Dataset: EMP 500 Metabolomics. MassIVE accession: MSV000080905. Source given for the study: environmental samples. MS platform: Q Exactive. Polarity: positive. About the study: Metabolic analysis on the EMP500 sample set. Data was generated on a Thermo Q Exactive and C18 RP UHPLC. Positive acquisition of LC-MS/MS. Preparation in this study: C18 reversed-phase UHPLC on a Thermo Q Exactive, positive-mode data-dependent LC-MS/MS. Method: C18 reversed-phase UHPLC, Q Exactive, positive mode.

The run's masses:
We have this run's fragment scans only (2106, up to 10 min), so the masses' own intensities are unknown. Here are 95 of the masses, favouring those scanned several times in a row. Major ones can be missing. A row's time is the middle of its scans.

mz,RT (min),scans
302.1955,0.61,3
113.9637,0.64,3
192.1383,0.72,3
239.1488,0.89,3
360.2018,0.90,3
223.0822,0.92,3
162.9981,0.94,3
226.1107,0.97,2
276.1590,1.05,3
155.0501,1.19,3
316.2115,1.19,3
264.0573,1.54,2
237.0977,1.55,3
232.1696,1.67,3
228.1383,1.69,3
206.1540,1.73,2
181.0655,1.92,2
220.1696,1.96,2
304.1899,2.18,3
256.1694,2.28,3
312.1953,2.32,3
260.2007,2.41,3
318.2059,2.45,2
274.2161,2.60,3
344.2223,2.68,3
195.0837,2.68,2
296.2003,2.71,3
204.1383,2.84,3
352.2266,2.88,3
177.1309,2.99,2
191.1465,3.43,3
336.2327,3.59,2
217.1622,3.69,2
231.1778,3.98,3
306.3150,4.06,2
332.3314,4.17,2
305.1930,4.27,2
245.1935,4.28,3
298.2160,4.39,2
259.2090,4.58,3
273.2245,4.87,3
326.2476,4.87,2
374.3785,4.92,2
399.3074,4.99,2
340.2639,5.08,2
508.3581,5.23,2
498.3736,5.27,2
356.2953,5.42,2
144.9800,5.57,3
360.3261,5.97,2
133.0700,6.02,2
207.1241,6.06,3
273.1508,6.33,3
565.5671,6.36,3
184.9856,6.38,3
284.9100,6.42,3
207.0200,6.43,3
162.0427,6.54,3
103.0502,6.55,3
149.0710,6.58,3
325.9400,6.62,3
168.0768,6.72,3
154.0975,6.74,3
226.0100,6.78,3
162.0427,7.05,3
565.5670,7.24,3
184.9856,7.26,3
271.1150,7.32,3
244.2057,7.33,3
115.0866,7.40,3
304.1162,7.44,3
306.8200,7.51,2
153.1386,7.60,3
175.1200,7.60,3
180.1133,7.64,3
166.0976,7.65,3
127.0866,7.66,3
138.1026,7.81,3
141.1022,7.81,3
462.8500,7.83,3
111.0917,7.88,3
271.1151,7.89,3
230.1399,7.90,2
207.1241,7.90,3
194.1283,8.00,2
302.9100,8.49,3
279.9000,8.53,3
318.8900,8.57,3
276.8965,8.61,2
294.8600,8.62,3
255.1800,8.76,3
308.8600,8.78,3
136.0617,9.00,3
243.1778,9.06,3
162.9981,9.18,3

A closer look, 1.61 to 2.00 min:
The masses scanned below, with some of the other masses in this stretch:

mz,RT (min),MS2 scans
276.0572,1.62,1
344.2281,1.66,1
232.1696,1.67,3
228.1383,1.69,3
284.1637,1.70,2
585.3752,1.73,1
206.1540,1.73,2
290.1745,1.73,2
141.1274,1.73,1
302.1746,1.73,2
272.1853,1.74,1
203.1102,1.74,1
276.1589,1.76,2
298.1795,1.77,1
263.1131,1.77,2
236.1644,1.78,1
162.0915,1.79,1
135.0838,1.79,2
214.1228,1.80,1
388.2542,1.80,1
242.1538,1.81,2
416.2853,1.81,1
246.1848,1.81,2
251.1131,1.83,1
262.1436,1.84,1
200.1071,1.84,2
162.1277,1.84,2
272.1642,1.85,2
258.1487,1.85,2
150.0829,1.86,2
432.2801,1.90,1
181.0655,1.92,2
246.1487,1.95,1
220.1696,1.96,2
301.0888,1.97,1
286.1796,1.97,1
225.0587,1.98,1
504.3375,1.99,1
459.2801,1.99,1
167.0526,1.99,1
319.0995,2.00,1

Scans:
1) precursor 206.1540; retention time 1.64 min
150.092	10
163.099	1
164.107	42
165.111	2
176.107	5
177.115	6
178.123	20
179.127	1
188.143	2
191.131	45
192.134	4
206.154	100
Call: C13H20NO+; most likely C13H19NO as [M+H]+. No structure assigned.
Peak formulas, by exact mass:
150.092: C9H12NO+
164.107: C10H14NO+
176.107: C11H14NO+
178.123: C11H16NO+
188.143: C13H18N+
191.131: C12H17NO+•
206.154: C13H20NO+ (precursor)

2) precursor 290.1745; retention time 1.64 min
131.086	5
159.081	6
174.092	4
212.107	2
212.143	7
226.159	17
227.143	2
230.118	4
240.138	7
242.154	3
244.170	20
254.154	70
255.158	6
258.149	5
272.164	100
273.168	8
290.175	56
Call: The ion is C17H24NO3+.
Peak formulas, by exact mass:
131.086: C10H11+
159.081: C11H11O+
212.143: C15H18N+
226.159: C16H20N+
230.118: C14H16NO2+
240.138: C16H18NO+
244.170: C16H22NO+
254.154: C17H20NO+
258.149: C16H20NO2+
272.164: C17H22NO2+
290.175: C17H24NO3+ (precursor)

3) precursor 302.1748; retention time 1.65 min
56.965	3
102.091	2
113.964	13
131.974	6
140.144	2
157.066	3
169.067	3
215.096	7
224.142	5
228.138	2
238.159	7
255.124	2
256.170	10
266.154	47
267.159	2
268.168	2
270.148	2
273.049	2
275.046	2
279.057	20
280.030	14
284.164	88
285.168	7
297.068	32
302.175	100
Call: C18H24NO3+; most likely C18H23NO3 as [M+H]+. No structure assigned.
Peak formulas, by exact mass:
238.159: C17H20N+
256.170: C17H22NO+
266.154: C18H20NO+
284.164: C18H22NO2+
302.175: C18H24NO3+ (precursor)

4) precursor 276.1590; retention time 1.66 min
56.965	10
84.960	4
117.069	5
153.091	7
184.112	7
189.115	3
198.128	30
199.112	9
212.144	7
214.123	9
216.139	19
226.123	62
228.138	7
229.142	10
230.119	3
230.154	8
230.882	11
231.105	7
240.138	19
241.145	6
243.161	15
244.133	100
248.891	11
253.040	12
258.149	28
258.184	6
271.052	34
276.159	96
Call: C16H22NO3+; most likely C16H21NO3 as [M+H]+. No structure assigned.
Peak formulas, by exact mass:
117.069: C9H9+
153.091: C9H13O2+
184.112: C13H14N+
198.128: C14H16N+
199.112: C14H15O+
212.144: C15H18N+
214.123: C14H16NO+
216.139: C14H18NO+
226.123: C15H16NO+
228.138: C15H18NO+
230.154: C15H20NO+
240.138: C16H18NO+
244.133: C15H18NO2+
258.149: C16H20NO2+
276.159: C16H22NO3+ (precursor)

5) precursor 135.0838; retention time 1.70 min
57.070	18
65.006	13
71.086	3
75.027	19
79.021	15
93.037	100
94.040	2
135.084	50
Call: C6H15OS+; most likely C6H14OS as [M+H]+. No structure assigned.
Peak formulas, by exact mass:
57.070: C4H9+
65.006: CH5OS+
75.027: C3H7S+
79.021: C2H7OS+
93.037: C3H9OS+
135.084: C6H15OS+ (precursor)

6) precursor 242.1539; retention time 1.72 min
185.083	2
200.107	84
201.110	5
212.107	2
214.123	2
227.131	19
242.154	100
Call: The ion is C16H20NO+.
Peak formulas, by exact mass:
200.107: C13H14NO+
227.131: C15H17NO+•
242.154: C16H20NO+ (precursor)

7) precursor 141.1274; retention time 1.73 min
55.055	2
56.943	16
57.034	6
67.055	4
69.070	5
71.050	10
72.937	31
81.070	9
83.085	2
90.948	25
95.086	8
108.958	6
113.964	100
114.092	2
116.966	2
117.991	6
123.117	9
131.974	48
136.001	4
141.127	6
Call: C9H17O+; most likely C9H16O as [M+H]+. No structure assigned. Some main peaks are unassigned, so the spectrum may be mixed.

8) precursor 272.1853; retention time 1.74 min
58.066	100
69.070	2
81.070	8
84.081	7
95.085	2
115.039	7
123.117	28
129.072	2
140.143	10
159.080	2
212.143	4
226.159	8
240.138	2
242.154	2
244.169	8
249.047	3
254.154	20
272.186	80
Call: C14H26NO4+; most likely C14H25NO4 as [M+H]+. No structure assigned. Likely class: Fatty Acyls.
Peak formulas, by exact mass:
58.066: C3H8N+
81.070: C6H9+
84.081: C5H10N+
115.039: C5H7O3+
123.117: C9H15+
140.143: C9H18N+
272.186: C14H26NO4+ (precursor)
Possible structures for C14H25NO4 [M+H]+ (probability):
COC(=O)CCC(=O)OC1CC(C)(C)NC(C)(C)C1, p=25%
CC1(C)CC(OC(=O)CCCC(=O)O)CC(C)(C)N1, p=23%
CC(CC(=O)OC1CC(C)(C)NC(C)(C)C1)C(=O)O, p=4%
other, p=48%

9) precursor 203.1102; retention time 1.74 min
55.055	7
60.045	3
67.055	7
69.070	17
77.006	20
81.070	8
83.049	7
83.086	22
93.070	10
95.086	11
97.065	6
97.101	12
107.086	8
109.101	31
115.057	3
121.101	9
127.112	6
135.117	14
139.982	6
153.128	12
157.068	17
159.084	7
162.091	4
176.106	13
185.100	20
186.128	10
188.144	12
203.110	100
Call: Best ion formula, uncertain: C10H19O2S+.
Peak formulas, by exact mass:
55.055: C4H7+
67.055: C5H7+
69.070: C5H9+
77.006: C2H5OS+
81.070: C6H9+
83.049: C5H7O+
83.086: C6H11+
93.070: C7H9+
95.086: C7H11+
97.065: C6H9O+
97.101: C7H13+
107.086: C8H11+
109.101: C8H13+
115.057: C6H11S+
121.101: C9H13+
127.112: C8H15O+
135.117: C10H15+
153.128: C10H17O+
157.068: C8H13OS+
159.084: C8H15OS+
185.100: C10H17OS+
203.110: C10H19O2S+ (precursor)

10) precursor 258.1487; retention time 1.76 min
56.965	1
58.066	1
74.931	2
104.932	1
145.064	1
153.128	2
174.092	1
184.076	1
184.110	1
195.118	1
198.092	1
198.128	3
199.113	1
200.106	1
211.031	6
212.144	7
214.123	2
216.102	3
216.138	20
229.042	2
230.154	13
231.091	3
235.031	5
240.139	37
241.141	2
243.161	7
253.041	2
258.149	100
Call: The ion is C16H20NO2+.
Peak formulas, by exact mass:
153.128: C10H17O+
198.128: C14H16N+
212.144: C15H18N+
214.123: C14H16NO+
216.102: C13H14NO2+
216.138: C14H18NO+
230.154: C15H20NO+
240.139: C16H18NO+
258.149: C16H20NO2+ (precursor)

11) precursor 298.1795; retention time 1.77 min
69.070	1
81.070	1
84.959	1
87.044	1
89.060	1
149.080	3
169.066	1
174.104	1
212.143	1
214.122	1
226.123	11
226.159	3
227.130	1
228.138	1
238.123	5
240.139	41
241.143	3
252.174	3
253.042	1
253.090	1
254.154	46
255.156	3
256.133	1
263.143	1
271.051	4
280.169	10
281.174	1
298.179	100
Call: The ion is C19H24NO2+.
Peak formulas, by exact mass:
226.123: C15H16NO+
226.159: C16H20N+
238.123: C16H16NO+
240.139: C16H18NO+
252.174: C18H22N+
254.154: C17H20NO+
280.169: C19H22NO+
298.179: C19H24NO2+ (precursor)

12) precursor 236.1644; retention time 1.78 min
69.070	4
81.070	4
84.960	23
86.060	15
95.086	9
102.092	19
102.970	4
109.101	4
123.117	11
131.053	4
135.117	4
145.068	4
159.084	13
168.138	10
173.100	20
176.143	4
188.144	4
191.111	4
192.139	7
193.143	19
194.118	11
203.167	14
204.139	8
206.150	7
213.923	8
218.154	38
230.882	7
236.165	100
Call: The ion is C14H22NO2+. Possibly formed in the source.
Peak formulas, by exact mass:
69.070: C5H9+
81.070: C6H9+
86.060: C4H8NO+
95.086: C7H11+
102.092: C5H12NO+
109.101: C8H13+
123.117: C9H15+
135.117: C10H15+
168.138: C10H18NO+
176.143: C12H18N+
188.144: C13H18N+
192.139: C12H18NO+
194.118: C11H16NO2+
204.139: C13H18NO+
218.154: C14H20NO+
236.165: C14H22NO2+ (precursor)

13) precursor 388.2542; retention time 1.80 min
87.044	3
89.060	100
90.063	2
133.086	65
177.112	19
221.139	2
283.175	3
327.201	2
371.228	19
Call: Octaethylene glycol, OCCOCCOCCOCCOCCOCCOCCOCCO; C16H34O9, [M+NH4]+. No standard was run. Likely class: Organooxygen compounds.
Peak formulas, by exact mass:
89.060: C4H9O2+ (piece *CCOCCO)
133.086: C6H13O3+ (piece *CCOCCOCCO)
177.112: C8H17O4+ (piece *CCOCCOCCOCCO)
371.228: C16H35O9+
Possible structures for C16H34O9 [M+NH4]+ (probability):
Octaethylene glycol, OCCOCCOCCOCCOCCOCCOCCOCCO, p=90%
other, p=10%

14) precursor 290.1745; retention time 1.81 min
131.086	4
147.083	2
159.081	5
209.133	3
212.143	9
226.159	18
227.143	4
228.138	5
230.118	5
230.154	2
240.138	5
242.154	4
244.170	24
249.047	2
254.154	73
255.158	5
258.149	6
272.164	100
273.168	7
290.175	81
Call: The ion is C17H24NO3+.
Peak formulas, by exact mass:
159.081: C11H11O+
212.143: C15H18N+
226.159: C16H20N+
227.143: C16H19O+
228.138: C15H18NO+
230.118: C14H16NO2+
240.138: C16H18NO+
244.170: C16H22NO+
254.154: C17H20NO+
258.149: C16H20NO2+
272.164: C17H22NO2+
290.175: C17H24NO3+ (precursor)

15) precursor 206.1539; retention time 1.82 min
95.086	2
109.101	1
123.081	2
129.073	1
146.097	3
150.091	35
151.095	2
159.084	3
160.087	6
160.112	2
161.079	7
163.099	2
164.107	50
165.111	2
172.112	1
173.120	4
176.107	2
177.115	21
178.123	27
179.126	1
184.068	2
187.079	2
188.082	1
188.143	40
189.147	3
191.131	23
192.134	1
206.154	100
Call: The ion is C13H20NO+.
Peak formulas, by exact mass:
123.081: C8H11O+
146.097: C10H12N+
150.091: C9H12NO+
164.107: C10H14NO+
176.107: C11H14NO+
178.123: C11H16NO+
188.143: C13H18N+
191.131: C12H17NO+•
206.154: C13H20NO+ (precursor)

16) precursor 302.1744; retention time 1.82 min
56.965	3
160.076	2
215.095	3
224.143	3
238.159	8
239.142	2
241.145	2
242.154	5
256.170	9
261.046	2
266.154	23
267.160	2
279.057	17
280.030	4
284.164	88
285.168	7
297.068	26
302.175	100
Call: C18H24NO3+; most likely C18H23NO3 as [M+H]+. No structure assigned.
Peak formulas, by exact mass:
238.159: C17H20N+
242.154: C16H20NO+
256.170: C17H22NO+
266.154: C18H20NO+
284.164: C18H22NO2+
302.175: C18H24NO3+ (precursor)

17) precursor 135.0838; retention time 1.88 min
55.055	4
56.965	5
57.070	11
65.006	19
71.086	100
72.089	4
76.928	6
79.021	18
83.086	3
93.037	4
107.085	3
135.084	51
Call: C6H15OS+; most likely C6H14OS as [M+H]+. No structure assigned.
Peak formulas, by exact mass:
55.055: C4H7+
57.070: C4H9+
65.006: CH5OS+
71.086: C5H11+
79.021: C2H7OS+
135.084: C6H15OS+ (precursor)

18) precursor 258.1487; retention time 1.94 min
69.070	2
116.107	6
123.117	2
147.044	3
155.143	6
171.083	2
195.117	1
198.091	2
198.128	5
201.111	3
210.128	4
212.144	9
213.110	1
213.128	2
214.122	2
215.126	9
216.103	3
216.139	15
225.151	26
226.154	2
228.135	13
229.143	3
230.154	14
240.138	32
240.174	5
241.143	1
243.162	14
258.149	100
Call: The ion is C16H20NO2+.
Peak formulas, by exact mass:
69.070: C5H9+
116.107: C6H14NO+
123.117: C9H15+
147.044: C9H7O2+
198.091: C13H12NO+
198.128: C14H16N+
210.128: C15H16N+
212.144: C15H18N+
213.128: C15H17O+
214.122: C14H16NO+
216.103: C13H14NO2+
216.139: C14H18NO+
230.154: C15H20NO+
240.138: C16H18NO+
258.149: C16H20NO2+ (precursor)

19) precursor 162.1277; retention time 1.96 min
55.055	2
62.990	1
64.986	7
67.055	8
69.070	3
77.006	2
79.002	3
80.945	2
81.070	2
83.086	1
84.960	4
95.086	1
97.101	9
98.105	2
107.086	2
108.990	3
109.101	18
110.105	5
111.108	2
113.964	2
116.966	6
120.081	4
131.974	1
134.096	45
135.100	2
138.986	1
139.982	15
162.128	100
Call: C11H16N+; most likely C11H15N as [M+H]+. No structure assigned.
Peak formulas, by exact mass:
55.055: C4H7+
67.055: C5H7+
69.070: C5H9+
97.101: C7H13+
109.101: C8H13+
120.081: C8H10N+
134.096: C9H12N+
162.128: C11H16N+ (precursor)

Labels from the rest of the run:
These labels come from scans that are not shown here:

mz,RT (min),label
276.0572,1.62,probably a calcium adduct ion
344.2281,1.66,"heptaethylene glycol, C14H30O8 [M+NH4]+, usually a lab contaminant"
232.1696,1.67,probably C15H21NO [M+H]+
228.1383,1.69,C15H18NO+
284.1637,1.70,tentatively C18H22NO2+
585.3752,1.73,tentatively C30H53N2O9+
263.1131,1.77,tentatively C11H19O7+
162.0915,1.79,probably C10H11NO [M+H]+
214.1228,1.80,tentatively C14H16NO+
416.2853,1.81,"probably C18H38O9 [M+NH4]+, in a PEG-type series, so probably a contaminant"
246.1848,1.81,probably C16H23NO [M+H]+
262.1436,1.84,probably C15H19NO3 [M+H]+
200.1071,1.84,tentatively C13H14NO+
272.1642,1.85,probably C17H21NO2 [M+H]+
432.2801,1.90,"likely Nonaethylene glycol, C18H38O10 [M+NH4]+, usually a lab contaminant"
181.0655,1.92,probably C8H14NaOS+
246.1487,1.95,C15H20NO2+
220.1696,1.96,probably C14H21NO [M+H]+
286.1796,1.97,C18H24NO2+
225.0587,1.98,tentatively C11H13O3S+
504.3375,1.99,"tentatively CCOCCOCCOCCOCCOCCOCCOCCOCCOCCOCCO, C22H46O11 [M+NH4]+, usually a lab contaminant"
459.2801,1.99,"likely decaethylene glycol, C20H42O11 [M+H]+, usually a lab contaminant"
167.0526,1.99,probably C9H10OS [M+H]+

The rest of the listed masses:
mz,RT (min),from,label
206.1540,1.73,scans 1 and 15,probably C13H19NO [M+H]+
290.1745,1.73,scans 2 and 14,C17H24NO3+
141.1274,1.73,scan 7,probably C9H16O [M+H]+ (the spectrum may be mixed)
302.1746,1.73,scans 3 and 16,probably C18H23NO3 [M+H]+
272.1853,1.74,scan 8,probably C14H25NO4 [M+H]+
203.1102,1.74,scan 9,tentatively C10H19O2S+
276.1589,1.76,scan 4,probably C16H21NO3 [M+H]+
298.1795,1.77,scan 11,C19H24NO2+
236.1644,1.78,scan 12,C14H22NO2+
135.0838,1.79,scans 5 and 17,probably C6H14OS [M+H]+
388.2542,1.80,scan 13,"Octaethylene glycol, C16H34O9 [M+NH4]+, usually a lab contaminant"
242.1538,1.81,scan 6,C16H20NO+
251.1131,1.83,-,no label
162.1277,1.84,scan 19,probably C11H15N [M+H]+
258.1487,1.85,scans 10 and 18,C16H20NO2+
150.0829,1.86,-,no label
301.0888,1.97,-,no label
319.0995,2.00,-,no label